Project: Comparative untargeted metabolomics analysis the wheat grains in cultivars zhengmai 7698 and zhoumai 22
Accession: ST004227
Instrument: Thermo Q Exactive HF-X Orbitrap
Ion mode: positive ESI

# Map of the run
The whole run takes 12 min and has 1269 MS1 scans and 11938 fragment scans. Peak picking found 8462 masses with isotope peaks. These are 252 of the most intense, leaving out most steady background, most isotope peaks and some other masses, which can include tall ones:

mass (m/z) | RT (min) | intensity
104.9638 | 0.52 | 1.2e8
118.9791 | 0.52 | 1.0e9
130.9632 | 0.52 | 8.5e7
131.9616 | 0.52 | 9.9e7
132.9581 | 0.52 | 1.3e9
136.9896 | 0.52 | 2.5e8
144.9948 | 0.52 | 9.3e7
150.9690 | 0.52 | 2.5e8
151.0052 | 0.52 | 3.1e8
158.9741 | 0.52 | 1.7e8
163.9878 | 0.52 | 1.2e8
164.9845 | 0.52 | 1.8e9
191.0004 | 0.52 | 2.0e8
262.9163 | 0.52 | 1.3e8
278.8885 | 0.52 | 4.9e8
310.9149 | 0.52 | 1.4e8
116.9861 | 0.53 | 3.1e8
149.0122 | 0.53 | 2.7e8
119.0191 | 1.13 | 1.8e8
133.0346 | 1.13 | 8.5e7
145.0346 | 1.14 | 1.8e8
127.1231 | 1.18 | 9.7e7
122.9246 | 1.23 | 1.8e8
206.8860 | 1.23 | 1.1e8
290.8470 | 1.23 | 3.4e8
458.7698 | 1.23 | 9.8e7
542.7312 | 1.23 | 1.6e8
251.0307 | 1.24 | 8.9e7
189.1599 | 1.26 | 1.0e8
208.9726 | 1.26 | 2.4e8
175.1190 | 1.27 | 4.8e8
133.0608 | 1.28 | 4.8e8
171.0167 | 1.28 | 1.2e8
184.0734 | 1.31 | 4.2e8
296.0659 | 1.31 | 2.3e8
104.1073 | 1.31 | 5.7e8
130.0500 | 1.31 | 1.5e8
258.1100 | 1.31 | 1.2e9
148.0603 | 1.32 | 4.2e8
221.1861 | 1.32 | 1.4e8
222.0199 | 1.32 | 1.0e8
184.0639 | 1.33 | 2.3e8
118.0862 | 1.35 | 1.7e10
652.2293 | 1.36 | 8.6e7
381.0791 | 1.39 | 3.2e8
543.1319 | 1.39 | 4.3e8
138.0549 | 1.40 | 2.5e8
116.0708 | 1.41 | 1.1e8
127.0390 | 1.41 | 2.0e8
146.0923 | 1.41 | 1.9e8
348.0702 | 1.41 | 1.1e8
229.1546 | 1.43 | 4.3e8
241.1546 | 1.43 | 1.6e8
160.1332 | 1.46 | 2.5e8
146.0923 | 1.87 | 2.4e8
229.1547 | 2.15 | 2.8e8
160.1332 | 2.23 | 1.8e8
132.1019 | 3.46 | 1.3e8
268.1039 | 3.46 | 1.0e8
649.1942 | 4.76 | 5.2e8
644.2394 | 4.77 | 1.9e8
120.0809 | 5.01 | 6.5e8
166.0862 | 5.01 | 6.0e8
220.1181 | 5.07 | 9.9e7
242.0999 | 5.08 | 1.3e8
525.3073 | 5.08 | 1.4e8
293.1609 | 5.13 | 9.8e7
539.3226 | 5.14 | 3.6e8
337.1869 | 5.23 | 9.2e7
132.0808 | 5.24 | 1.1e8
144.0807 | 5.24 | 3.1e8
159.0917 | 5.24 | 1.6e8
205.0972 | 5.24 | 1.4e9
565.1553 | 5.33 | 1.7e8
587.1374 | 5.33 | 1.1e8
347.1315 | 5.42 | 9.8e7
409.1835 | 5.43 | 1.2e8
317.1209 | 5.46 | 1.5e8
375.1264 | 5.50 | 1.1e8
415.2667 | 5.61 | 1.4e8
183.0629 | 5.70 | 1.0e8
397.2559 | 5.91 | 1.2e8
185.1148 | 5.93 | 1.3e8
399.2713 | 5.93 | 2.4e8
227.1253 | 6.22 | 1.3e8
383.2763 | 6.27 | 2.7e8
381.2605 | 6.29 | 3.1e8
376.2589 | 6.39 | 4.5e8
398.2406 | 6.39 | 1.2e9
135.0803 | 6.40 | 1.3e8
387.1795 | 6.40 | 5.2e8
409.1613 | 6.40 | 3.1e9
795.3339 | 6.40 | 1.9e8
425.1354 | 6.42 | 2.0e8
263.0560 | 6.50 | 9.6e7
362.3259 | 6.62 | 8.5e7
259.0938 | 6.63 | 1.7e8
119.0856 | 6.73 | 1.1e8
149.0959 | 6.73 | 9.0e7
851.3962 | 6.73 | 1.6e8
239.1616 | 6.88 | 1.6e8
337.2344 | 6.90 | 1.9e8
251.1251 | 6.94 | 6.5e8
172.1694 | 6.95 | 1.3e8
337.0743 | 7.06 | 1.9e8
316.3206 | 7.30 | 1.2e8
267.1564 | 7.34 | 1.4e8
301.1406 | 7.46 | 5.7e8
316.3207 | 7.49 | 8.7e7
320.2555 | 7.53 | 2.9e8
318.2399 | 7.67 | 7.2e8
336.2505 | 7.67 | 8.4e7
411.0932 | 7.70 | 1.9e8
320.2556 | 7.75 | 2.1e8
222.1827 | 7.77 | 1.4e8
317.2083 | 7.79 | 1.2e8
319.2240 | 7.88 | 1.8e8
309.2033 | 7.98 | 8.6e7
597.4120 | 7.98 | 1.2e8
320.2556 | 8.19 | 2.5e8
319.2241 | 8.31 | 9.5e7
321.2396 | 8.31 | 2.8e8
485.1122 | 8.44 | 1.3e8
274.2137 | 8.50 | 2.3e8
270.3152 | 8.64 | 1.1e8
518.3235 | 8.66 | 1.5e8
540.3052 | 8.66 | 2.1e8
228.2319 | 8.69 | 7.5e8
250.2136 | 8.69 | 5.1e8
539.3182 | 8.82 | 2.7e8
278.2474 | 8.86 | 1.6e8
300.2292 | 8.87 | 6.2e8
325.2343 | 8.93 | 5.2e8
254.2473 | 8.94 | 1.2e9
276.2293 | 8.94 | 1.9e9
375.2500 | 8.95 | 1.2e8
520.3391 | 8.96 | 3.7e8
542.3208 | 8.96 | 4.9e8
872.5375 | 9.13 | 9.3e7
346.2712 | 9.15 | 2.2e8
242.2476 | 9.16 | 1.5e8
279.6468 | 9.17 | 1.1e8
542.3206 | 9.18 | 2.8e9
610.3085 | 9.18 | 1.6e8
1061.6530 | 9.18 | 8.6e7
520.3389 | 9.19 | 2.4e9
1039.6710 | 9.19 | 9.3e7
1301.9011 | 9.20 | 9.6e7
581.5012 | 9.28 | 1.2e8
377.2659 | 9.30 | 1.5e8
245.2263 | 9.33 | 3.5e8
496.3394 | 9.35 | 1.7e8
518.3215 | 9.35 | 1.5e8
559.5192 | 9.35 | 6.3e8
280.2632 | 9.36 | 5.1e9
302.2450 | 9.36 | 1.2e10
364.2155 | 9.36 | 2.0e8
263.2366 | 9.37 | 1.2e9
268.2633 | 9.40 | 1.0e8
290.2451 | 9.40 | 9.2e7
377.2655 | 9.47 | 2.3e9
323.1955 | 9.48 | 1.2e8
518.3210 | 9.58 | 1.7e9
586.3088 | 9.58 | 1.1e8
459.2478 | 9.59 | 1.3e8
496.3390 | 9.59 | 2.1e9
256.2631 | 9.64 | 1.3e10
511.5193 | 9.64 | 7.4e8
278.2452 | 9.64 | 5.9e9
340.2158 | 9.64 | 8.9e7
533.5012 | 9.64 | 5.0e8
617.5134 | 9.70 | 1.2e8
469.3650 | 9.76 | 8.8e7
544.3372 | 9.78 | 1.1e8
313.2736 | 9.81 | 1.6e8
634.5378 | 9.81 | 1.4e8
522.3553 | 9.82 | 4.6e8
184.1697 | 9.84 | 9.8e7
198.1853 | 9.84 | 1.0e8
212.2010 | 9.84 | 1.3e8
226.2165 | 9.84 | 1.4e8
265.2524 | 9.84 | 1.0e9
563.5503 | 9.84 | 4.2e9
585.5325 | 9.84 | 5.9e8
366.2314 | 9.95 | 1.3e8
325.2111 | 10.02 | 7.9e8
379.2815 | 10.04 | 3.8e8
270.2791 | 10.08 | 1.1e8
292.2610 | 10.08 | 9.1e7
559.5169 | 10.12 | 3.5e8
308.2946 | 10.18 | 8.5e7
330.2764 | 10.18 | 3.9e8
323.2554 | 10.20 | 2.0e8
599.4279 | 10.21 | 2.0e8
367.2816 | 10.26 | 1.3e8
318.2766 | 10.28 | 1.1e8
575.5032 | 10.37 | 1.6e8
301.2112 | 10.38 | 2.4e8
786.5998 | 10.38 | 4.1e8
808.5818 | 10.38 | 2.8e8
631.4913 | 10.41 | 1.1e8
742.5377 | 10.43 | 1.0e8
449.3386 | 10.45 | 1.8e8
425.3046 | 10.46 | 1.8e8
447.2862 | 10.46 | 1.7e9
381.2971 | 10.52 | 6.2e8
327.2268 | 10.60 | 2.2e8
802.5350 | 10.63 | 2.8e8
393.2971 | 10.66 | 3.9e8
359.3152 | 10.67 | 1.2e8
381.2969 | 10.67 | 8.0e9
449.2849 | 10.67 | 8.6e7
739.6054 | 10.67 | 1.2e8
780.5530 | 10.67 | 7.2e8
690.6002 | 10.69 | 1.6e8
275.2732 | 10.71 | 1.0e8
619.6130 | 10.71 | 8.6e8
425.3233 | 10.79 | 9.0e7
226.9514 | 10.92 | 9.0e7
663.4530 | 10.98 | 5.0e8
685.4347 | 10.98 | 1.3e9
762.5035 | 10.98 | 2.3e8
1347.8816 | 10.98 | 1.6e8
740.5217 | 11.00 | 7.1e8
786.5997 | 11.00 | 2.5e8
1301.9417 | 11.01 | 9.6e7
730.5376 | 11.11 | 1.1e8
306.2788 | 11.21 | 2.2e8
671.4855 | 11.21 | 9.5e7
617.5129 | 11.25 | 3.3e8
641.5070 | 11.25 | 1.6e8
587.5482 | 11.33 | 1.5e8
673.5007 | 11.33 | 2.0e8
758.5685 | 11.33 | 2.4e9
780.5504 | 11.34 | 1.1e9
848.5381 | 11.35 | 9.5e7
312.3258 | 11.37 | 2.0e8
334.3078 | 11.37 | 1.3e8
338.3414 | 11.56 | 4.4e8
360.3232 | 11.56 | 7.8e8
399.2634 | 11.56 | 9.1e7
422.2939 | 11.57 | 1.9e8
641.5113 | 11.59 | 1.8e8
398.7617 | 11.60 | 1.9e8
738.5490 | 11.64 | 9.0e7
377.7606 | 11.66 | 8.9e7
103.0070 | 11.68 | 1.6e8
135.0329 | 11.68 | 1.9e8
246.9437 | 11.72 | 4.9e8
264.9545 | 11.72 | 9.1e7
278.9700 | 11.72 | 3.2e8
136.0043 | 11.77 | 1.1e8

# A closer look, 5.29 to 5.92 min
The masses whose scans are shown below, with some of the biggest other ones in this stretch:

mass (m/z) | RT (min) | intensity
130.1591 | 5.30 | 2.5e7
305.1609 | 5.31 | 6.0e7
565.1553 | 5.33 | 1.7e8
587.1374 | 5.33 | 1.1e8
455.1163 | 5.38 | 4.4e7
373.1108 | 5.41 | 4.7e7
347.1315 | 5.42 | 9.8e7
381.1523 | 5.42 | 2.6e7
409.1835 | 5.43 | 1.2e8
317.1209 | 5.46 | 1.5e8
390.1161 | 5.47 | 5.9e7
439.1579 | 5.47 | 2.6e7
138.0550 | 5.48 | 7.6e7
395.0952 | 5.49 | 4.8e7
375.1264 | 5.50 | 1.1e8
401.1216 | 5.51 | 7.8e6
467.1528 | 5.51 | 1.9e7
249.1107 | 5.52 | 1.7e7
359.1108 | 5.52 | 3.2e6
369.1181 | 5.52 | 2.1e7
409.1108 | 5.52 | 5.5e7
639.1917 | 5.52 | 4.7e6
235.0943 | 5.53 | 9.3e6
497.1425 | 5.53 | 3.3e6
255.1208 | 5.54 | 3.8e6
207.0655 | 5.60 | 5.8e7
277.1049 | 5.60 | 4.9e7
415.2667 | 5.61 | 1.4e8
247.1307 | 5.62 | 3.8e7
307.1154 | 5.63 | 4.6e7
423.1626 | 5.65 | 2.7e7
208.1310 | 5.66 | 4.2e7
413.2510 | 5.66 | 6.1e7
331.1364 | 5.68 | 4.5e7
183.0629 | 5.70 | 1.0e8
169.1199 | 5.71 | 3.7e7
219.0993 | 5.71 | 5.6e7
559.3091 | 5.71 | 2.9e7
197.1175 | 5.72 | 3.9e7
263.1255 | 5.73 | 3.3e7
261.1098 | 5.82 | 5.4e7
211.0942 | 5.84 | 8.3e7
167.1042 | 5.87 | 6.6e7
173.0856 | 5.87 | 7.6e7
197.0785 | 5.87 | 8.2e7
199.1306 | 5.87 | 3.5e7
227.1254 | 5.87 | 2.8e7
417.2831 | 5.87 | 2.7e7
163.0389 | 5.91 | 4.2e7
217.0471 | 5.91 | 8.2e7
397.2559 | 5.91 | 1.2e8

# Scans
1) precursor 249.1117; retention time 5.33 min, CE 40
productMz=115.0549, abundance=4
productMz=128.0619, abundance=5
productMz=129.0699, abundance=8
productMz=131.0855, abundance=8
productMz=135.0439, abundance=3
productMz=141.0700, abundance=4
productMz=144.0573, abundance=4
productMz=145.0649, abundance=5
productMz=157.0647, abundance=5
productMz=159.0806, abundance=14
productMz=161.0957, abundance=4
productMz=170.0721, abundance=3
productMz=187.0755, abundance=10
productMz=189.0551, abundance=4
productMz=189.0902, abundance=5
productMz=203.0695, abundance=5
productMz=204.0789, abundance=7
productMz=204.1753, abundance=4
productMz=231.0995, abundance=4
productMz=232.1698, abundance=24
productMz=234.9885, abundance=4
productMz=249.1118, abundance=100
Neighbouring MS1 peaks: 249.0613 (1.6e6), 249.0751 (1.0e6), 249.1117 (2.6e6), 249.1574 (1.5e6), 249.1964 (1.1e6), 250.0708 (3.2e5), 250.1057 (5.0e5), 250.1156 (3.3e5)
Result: The ion is C14H17O4+. A better scan would help confirm this. The spectrum may be mixed.
Peak assignments: 115.0549 = C9H7+; 128.0619 = C10H8+•; 129.0699 = C10H9+; 131.0855 = C10H11+; 135.0439 = C8H7O2+; 141.0700 = C11H9+; 144.0573 = C10H8O+•; 145.0649 = C10H9O+; 157.0647 = C11H9O+; 159.0806 = C11H11O+; 161.0957 = C11H13O+; 187.0755 = C12H11O2+; 189.0551 = C11H9O3+; 204.0789 = C12H12O3+•; 249.1118 = precursor

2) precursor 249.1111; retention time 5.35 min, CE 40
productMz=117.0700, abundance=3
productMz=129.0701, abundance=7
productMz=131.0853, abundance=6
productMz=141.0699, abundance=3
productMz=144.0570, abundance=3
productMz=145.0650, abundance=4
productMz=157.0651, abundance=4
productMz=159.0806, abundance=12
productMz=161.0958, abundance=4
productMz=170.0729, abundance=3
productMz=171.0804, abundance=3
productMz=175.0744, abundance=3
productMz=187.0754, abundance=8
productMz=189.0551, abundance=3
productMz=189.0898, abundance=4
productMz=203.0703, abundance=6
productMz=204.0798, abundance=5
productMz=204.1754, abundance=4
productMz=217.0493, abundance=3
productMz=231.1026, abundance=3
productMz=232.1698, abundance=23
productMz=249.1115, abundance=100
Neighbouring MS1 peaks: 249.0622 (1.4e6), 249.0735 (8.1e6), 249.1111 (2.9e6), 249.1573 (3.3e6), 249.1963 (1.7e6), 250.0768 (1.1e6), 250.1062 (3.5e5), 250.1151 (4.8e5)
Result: The ion is C14H17O4+. A better scan would help confirm this. The spectrum may be mixed.
Peak assignments: 117.0700 = C9H9+; 129.0701 = C10H9+; 131.0853 = C10H11+; 141.0699 = C11H9+; 144.0570 = C10H8O+•; 145.0650 = C10H9O+; 157.0651 = C11H9O+; 159.0806 = C11H11O+; 161.0958 = C11H13O+; 170.0729 = C12H10O+•; 171.0804 = C12H11O+; 187.0754 = C12H11O2+; 189.0551 = C11H9O3+; 203.0703 = C12H11O3+; 231.1026 = C14H15O3+; 249.1115 = precursor

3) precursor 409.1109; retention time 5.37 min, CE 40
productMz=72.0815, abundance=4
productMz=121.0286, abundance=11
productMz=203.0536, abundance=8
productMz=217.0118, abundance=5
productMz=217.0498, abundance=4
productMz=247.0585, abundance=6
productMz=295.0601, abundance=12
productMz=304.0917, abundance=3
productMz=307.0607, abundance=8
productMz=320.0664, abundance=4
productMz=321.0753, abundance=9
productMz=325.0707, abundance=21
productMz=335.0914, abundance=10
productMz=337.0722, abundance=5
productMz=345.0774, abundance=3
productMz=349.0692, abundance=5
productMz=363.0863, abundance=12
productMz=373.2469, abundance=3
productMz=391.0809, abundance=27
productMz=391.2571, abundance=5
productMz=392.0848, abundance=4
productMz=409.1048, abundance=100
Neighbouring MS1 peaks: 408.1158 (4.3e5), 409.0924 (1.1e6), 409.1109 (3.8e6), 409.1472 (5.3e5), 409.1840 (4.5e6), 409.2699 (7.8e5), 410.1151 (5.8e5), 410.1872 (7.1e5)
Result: Reads as metal adduct ion. The spectrum may be mixed.

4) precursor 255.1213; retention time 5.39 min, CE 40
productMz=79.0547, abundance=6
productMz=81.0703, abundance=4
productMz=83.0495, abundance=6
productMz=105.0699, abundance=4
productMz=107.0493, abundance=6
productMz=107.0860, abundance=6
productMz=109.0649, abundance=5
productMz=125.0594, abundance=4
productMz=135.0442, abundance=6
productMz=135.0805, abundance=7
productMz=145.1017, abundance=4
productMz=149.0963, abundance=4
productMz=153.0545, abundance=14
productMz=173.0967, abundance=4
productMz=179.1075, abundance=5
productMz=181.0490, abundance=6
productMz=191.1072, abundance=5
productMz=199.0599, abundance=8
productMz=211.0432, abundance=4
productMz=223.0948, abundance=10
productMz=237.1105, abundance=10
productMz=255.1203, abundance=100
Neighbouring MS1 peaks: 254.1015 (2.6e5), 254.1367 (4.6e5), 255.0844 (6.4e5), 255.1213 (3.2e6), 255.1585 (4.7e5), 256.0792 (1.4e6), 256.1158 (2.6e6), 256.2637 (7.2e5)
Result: Mass differences fit H2O to 237.1105, CH4O to 223.0948, C4H8 to 199.0599, C6H10O4 to 109.0649. Small ions: 145.1017 C11H13+, 107.0860 C8H11+, 105.0699 C8H9+, 83.0495 C5H7O+, 81.0703 C6H9+, 79.0547 C6H7+.

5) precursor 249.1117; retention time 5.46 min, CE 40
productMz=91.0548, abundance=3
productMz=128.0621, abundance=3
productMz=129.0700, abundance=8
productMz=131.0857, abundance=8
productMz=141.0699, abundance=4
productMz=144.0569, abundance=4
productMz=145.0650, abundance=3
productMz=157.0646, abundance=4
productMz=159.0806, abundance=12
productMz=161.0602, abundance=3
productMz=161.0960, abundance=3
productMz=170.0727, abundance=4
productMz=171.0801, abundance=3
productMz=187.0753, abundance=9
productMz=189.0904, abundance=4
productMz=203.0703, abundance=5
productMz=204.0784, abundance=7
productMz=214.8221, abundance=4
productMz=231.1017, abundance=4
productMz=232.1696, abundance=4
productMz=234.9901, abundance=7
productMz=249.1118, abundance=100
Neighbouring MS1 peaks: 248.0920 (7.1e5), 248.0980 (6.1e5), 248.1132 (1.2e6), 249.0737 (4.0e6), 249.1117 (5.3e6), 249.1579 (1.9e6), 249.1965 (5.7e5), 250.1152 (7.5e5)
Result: Mass differences fit H2O to 231.1017, C2H6O to 203.0703, C2H4O2 to 189.0904. Small ions: 141.0699 C11H9+, 131.0857 C10H11+, 129.0700 C10H9+, 91.0548 C7H7+. Commonly read as 91.0548 (benzyl or tropylium), though other structures fit. The spectrum may be mixed.

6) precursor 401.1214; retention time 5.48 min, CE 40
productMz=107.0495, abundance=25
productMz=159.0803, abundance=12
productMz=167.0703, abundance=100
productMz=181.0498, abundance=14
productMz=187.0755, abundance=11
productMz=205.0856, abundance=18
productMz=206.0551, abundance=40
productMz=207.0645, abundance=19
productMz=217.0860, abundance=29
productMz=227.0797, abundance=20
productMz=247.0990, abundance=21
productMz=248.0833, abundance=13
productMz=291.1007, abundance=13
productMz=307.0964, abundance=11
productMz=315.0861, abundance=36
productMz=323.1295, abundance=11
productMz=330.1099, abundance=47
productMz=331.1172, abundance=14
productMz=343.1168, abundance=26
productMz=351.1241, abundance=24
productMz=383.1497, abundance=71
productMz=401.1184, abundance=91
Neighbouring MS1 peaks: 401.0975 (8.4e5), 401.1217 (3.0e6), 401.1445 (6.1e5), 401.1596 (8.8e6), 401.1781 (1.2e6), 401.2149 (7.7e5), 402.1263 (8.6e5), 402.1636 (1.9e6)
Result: Reads as metal adduct ion. The spectrum may be mixed.

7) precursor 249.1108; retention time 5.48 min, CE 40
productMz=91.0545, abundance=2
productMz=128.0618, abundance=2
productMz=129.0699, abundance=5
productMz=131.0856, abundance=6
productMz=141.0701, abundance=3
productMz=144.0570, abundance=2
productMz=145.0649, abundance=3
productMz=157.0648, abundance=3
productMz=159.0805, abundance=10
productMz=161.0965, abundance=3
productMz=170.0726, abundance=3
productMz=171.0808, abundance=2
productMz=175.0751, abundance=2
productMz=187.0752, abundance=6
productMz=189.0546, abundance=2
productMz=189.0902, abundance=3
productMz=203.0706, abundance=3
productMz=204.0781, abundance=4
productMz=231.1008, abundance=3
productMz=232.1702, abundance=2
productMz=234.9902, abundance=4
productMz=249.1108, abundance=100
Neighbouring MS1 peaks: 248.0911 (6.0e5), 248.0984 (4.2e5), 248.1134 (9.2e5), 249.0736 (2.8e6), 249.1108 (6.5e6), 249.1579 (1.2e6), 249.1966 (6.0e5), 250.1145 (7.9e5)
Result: Mass differences fit H2O to 231.1008, C2H6O to 203.0706, C2H4O2 to 189.0902. Small ions: 141.0701 C11H9+, 131.0856 C10H11+, 129.0699 C10H9+, 91.0545 C7H7+. Commonly read as 91.0545 (benzyl or tropylium), though other structures fit.

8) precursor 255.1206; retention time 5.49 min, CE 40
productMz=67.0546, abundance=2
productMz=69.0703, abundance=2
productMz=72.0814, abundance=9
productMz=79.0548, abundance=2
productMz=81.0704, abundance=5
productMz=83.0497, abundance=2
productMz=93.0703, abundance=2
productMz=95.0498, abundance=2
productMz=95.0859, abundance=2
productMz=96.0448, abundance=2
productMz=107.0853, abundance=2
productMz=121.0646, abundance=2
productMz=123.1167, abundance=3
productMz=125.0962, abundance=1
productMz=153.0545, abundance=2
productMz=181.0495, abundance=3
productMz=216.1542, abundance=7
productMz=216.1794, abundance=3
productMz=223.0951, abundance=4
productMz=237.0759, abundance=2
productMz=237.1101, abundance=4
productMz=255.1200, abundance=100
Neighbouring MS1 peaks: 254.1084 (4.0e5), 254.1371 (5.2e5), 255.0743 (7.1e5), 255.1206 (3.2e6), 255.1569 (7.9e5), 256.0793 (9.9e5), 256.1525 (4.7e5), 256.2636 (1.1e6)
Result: Mass differences fit H2O to 237.1101, CH4O to 223.0951. Small ions: 123.1167 C9H15+, 107.0853 C8H11+, 96.0448 C5H6NO+, 95.0859 C7H11+, 93.0703 C7H9+, 83.0497 C5H7O+, 81.0704 C6H9+, 79.0548 C6H7+, 72.0814 C4H10N+, 69.0703 C5H9+, 67.0546 C5H7+.

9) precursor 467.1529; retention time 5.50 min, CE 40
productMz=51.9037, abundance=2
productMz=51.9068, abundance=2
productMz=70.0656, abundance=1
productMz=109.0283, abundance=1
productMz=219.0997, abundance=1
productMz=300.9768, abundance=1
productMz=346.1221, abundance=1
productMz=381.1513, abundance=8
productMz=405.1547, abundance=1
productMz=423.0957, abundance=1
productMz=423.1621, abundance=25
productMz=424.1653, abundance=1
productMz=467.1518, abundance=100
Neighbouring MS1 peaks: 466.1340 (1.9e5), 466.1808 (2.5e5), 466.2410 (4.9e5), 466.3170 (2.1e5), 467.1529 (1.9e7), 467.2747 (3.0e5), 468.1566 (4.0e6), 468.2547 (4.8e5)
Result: Ion C20H28NaO11+, likely [M+Na]+ of C20H28O11; structure open.
Peak assignments: 381.1513 = C17H26NaO8+; 405.1547 = C19H26NaO8+; 423.1621 = C19H28NaO9+; 467.1518 = precursor

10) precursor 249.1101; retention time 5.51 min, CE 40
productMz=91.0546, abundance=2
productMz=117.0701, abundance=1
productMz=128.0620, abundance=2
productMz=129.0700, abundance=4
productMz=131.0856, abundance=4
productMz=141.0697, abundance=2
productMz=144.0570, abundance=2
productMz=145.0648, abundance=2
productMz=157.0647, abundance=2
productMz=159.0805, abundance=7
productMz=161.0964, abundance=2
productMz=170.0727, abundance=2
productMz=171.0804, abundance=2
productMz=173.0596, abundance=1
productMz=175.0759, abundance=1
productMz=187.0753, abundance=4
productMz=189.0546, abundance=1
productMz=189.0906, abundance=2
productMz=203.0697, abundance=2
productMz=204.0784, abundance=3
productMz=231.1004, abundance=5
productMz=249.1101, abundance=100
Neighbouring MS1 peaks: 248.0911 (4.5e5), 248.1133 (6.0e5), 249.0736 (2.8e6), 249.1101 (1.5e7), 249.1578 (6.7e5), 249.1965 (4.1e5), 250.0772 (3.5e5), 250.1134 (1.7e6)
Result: Mass differences fit H2O to 231.1004, C2H6O to 203.0697, C2H4O2 to 189.0906. Small ions: 141.0697 C11H9+, 91.0546 C7H7+. Commonly read as 91.0546 (benzyl or tropylium), though other structures fit.

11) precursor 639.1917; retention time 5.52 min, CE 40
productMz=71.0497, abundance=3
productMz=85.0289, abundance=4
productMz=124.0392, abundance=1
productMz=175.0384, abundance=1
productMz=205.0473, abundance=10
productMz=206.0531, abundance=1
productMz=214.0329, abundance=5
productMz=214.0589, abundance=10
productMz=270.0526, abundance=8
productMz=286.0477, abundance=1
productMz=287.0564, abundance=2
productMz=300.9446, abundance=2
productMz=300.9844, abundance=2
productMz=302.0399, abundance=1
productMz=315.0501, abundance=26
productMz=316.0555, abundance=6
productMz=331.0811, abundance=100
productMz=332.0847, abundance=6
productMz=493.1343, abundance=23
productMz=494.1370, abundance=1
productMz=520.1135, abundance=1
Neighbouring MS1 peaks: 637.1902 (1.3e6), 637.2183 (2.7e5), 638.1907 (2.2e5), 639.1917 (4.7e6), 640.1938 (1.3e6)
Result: Tentatively Tricin 7-rutinoside, COc1cc(-c2cc(=O)c3c(O)cc(OC4OC(COC5OC(C)C(O)C(O)C5O)C(O)C(O)C4O)cc3o2)cc(OC)c1O or a related isomer (C29H34O16, [M+H]+). Likely class: Flavonoids.
Peak assignments: 315.0501 = C16H11O7+; 331.0811 = C17H15O7+; 493.1343 = C23H25O12+
Ranked candidates for C29H34O16 [M+H]+: Tricin 7-rutinoside, COc1cc(-c2cc(=O)c3c(O)cc(OC4OC(COC5OC(C)C(O)C(O)C5O)C(O)C(O)C4O)cc3o2)cc(OC)c1O, p=34%; none of these, p=66%

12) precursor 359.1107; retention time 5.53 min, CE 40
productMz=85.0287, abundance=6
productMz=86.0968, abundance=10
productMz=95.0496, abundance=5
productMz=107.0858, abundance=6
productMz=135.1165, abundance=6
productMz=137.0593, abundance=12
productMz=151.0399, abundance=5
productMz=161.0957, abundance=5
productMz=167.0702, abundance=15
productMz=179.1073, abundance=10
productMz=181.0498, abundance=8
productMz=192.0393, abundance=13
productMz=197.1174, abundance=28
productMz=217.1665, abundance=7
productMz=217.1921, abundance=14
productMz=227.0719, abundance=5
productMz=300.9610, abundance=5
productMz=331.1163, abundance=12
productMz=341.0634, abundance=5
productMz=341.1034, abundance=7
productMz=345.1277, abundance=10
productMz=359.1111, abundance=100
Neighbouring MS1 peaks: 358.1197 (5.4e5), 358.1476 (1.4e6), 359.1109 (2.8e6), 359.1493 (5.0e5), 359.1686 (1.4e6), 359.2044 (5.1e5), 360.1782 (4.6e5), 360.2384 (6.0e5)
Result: Mass differences fit CO to 331.1163. Small ions: 135.1165 C10H15+, 107.0858 C8H11+, 95.0496 C6H7O+, 86.0968 C5H12N+, 85.0287 C4H5O2+. Commonly read as 86.0968 (leucine or isoleucine immonium), though other structures fit. The spectrum may be mixed.

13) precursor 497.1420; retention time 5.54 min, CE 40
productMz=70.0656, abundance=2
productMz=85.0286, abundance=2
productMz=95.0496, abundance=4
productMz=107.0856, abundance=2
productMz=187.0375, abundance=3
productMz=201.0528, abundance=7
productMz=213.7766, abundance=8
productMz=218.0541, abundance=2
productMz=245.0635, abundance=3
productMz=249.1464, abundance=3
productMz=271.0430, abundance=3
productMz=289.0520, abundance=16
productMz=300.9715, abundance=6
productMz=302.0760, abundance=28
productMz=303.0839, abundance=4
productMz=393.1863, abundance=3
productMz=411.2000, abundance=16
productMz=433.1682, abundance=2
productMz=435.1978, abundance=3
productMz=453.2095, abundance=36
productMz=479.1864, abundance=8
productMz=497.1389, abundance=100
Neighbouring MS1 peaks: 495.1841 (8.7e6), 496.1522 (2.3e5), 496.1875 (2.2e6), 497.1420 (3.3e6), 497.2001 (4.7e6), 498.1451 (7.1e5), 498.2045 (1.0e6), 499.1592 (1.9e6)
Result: Small ions: 107.0856 C8H11+, 95.0496 C6H7O+, 85.0286 C4H5O2+, 70.0656 C4H8N+. The spectrum may be mixed.

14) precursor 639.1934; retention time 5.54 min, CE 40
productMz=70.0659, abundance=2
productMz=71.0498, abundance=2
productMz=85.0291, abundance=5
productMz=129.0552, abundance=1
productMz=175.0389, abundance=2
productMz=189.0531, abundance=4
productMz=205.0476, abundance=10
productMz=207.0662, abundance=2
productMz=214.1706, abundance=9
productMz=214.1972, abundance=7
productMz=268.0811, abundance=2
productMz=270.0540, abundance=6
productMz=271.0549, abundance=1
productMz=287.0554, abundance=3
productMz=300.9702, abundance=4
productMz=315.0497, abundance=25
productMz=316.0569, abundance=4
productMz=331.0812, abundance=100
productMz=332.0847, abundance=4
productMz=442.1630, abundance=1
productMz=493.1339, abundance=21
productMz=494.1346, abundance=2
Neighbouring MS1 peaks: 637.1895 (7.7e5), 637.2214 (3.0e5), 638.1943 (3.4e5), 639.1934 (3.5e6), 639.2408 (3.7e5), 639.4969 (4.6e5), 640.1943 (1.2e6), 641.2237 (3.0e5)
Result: Tentatively Tricin 7-rutinoside, COc1cc(-c2cc(=O)c3c(O)cc(OC4OC(COC5OC(C)C(O)C(O)C5O)C(O)C(O)C4O)cc3o2)cc(OC)c1O or a related isomer (C29H34O16, [M+H]+). Likely class: Flavonoids.
Peak assignments: 85.0291 = C4H5O2+; 315.0497 = C16H11O7+; 331.0812 = C17H15O7+; 493.1339 = C23H25O12+
Ranked candidates for C29H34O16 [M+H]+: Tricin 7-rutinoside, COc1cc(-c2cc(=O)c3c(O)cc(OC4OC(COC5OC(C)C(O)C(O)C5O)C(O)C(O)C4O)cc3o2)cc(OC)c1O, p=34%; none of these, p=66%

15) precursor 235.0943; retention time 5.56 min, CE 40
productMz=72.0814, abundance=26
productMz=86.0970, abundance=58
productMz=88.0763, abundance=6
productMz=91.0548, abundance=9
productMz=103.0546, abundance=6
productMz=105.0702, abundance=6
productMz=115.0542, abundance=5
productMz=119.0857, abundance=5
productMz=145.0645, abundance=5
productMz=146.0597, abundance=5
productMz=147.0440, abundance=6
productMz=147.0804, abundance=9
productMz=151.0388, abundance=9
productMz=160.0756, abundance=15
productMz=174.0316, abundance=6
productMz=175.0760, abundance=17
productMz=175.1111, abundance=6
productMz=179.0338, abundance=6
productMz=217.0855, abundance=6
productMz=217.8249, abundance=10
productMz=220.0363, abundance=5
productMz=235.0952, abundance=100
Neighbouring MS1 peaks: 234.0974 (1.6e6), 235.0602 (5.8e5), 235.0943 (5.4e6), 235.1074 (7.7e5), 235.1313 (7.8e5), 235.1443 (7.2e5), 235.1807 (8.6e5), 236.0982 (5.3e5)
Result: Small ions: 119.0857 C9H11+, 105.0702 C8H9+, 91.0548 C7H7+, 88.0763 C4H10NO+, 86.0970 C5H12N+, 72.0814 C4H10N+. Commonly read as 91.0548 (benzyl or tropylium), 86.0970 (leucine or isoleucine immonium), though other structures fit.

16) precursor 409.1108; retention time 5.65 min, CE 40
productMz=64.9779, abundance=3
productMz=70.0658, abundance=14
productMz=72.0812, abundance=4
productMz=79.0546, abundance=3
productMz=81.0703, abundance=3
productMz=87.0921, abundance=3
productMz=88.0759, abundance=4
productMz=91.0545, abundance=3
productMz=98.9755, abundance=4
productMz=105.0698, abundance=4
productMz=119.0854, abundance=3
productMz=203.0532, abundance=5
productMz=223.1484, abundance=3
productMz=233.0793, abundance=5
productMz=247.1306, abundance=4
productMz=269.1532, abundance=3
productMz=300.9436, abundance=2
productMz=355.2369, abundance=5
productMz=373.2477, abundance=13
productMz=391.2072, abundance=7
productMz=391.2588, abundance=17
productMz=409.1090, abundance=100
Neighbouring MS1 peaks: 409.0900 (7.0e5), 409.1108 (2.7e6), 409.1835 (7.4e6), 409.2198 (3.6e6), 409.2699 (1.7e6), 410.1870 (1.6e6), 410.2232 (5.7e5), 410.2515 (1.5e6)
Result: Mass differences fit C6H8O6 to 233.0793. Small ions: 119.0854 C9H11+, 105.0698 C8H9+, 91.0545 C7H7+, 88.0759 C4H10NO+, 87.0921 C4H11N2+, 81.0703 C6H9+, 79.0546 C6H7+, 72.0812 C4H10N+, 70.0658 C4H8N+. Commonly read as 70.0658 (proline immonium), though other structures fit. The spectrum may be mixed.

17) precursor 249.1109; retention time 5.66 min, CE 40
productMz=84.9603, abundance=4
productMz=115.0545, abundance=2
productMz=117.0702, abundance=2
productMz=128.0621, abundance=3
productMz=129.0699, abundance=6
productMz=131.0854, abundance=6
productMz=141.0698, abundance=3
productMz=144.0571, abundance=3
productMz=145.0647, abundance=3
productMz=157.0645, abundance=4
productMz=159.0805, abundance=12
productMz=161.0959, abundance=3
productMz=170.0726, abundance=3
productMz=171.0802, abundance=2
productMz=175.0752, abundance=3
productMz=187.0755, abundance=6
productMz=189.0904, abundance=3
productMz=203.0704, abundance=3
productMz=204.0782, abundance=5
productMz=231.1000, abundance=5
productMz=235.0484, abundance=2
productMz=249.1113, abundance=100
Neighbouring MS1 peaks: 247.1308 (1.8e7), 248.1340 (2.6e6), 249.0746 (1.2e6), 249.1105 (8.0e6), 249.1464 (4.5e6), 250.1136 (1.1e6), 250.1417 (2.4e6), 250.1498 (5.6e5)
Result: The ion is C14H17O4+.
Peak assignments: 115.0545 = C9H7+; 117.0702 = C9H9+; 128.0621 = C10H8+•; 129.0699 = C10H9+; 131.0854 = C10H11+; 141.0698 = C11H9+; 144.0571 = C10H8O+•; 145.0647 = C10H9O+; 157.0645 = C11H9O+; 159.0805 = C11H11O+; 161.0959 = C11H13O+; 170.0726 = C12H10O+•; 171.0802 = C12H11O+; 175.0752 = C11H11O2+; 187.0755 = C12H11O2+; 203.0704 = C12H11O3+; 204.0782 = C12H12O3+•; 249.1113 = precursor

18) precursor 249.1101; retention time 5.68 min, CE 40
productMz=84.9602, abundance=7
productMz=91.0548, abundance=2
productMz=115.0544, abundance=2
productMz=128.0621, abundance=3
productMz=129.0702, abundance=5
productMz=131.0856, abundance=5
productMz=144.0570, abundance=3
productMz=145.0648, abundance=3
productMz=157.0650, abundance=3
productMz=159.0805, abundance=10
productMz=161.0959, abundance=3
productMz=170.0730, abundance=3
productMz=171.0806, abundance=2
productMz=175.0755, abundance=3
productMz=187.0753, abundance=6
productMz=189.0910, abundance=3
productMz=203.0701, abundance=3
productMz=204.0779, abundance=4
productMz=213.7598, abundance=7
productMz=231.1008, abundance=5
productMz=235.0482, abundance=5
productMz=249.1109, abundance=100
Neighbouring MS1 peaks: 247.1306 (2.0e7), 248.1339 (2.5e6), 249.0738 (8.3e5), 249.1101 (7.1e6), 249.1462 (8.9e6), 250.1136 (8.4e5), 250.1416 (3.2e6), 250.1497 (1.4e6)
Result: Ion C12H18NaO4+, likely [M+Na]+ of C12H18O4; structure open. This ion alone may not settle the call. The spectrum may be mixed.
Peak assignments: 91.0548 = C7H7+; 115.0544 = C9H7+; 128.0621 = C10H8+•; 129.0702 = C10H9+; 131.0856 = C10H11+; 144.0570 = C10H8O+•; 145.0648 = C10H9O+; 157.0650 = C11H9O+; 159.0805 = C11H11O+; 161.0959 = C11H13O+; 171.0806 = C12H11O+; 175.0755 = C11H11O2+; 189.0910 = C12H13O2+; 231.1008 = C12H16NaO3+; 249.1109 = precursor

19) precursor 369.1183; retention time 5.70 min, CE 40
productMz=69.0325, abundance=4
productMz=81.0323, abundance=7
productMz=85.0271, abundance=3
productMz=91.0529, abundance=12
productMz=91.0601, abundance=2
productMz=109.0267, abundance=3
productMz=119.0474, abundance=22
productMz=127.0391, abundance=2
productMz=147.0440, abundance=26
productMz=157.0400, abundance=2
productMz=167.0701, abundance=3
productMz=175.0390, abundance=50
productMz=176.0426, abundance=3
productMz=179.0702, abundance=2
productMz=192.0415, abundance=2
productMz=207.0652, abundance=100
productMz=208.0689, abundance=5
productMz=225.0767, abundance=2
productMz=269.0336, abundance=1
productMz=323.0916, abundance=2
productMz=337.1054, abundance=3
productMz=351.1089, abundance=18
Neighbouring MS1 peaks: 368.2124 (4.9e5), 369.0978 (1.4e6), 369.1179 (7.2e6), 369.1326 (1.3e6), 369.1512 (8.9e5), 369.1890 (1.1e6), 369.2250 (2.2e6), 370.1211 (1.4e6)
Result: The ion is C17H21O9+. Likely class: Cinnamic acids and derivatives.
Peak assignments: 147.0440 = C9H7O2+; 175.0390 = C10H7O3+; 207.0652 = C11H11O4+; 351.1089 = C17H19O8+

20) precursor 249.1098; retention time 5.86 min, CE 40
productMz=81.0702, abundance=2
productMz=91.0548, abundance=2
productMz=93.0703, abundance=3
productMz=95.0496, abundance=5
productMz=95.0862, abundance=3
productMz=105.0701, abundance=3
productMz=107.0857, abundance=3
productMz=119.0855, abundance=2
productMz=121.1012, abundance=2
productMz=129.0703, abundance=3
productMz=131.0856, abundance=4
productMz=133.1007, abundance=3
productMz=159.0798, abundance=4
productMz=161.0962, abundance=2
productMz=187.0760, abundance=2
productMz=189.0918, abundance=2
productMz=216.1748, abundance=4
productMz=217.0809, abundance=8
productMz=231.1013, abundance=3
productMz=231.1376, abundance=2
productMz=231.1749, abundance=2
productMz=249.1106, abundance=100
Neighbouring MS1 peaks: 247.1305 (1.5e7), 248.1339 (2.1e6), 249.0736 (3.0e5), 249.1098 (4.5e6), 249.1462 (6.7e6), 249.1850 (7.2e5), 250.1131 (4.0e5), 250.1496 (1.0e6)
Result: Tentative composition C12H18NaO4+. This ion alone may not settle the call. The spectrum may be mixed.
Peak assignments: 81.0702 = C6H9+; 91.0548 = C7H7+; 93.0703 = C7H9+; 95.0496 = C6H7O+; 95.0862 = C7H11+; 105.0701 = C8H9+; 107.0857 = C8H11+; 119.0855 = C9H11+; 121.1012 = C9H13+; 129.0703 = C10H9+; 131.0856 = C10H11+; 133.1007 = C10H13+; 161.0962 = C11H13O+; 189.0918 = C12H13O2+; 249.1106 = precursor

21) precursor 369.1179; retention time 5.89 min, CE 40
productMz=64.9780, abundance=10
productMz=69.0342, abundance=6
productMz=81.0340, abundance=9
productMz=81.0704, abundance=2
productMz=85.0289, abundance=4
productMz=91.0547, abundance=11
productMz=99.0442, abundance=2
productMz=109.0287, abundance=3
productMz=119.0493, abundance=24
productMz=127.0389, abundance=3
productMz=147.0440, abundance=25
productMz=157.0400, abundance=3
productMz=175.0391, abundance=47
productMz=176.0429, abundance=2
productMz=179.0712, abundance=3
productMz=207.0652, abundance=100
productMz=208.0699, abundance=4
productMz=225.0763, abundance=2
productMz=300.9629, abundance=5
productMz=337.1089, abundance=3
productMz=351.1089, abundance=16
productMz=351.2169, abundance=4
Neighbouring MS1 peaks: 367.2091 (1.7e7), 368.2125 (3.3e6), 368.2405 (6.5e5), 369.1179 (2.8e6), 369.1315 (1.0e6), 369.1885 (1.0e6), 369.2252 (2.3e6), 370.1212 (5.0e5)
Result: The ion is C17H21O9+. Likely class: Cinnamic acids and derivatives.
Peak assignments: 69.0342 = C4H5O+; 81.0340 = C5H5O+; 91.0547 = C7H7+; 119.0493 = C8H7O+; 147.0440 = C9H7O2+; 175.0391 = C10H7O3+; 207.0652 = C11H11O4+; 351.1089 = C17H19O8+

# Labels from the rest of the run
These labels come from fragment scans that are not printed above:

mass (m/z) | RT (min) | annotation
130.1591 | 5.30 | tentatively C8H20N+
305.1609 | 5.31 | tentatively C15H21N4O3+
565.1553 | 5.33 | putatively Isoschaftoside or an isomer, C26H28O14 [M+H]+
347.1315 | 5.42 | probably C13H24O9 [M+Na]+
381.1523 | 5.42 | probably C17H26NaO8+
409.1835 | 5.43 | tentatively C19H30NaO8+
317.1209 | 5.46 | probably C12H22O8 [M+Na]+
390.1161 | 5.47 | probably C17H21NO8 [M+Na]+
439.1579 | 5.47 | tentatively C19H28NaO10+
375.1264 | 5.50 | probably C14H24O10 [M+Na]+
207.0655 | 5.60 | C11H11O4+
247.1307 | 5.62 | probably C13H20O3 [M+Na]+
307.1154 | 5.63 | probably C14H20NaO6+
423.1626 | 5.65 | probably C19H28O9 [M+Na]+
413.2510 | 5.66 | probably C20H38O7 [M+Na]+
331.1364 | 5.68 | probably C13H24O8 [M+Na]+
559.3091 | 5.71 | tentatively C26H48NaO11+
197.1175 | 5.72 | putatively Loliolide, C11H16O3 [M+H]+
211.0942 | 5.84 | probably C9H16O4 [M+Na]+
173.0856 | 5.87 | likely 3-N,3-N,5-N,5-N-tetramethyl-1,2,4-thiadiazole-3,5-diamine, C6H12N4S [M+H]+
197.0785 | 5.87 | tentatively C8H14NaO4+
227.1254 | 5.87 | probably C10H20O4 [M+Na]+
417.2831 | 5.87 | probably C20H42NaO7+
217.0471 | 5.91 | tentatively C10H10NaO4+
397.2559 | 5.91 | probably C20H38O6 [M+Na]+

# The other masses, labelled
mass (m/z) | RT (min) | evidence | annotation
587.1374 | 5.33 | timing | probably [M+Na]+ of the molecule that gives 565.1553 (putatively Isoschaftoside or an isomer)
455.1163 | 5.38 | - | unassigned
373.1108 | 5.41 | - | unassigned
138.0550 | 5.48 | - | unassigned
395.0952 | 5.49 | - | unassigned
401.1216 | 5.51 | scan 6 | probably a metal adduct ion
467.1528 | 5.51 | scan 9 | probably C20H28O11 [M+Na]+
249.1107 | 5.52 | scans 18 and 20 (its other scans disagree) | probably C12H18O4 [M+Na]+ (the spectrum may be mixed)
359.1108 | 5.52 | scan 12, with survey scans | probably an isotope peak of 357.1162
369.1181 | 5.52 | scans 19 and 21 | C17H21O9+
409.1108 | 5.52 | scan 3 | probably a metal adduct ion
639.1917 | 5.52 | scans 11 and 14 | tentatively Tricin 7-rutinoside or an isomer, C29H34O16 [M+H]+
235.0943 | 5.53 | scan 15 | unassigned
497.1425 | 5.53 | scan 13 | unassigned
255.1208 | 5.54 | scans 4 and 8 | unassigned
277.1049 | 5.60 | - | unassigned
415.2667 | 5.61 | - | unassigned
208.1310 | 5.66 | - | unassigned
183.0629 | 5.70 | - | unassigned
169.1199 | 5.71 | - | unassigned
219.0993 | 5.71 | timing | probably [M+Na]+ of the molecule that gives 197.1175 (putatively Loliolide)
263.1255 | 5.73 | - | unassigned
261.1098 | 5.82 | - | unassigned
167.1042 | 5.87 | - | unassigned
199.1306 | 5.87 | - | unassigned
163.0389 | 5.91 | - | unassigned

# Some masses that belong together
- At 5.33 min, 2 masses probably come from one molecule, putatively Isoschaftoside or an isomer (C26H28O14): 565.1553 [M+H]+ and 587.1374 [M+Na]+.
- At 5.72 min, 2 masses probably come from one molecule, putatively Loliolide (C11H16O3): 197.1175 [M+H]+ and 219.0993 [M+Na]+.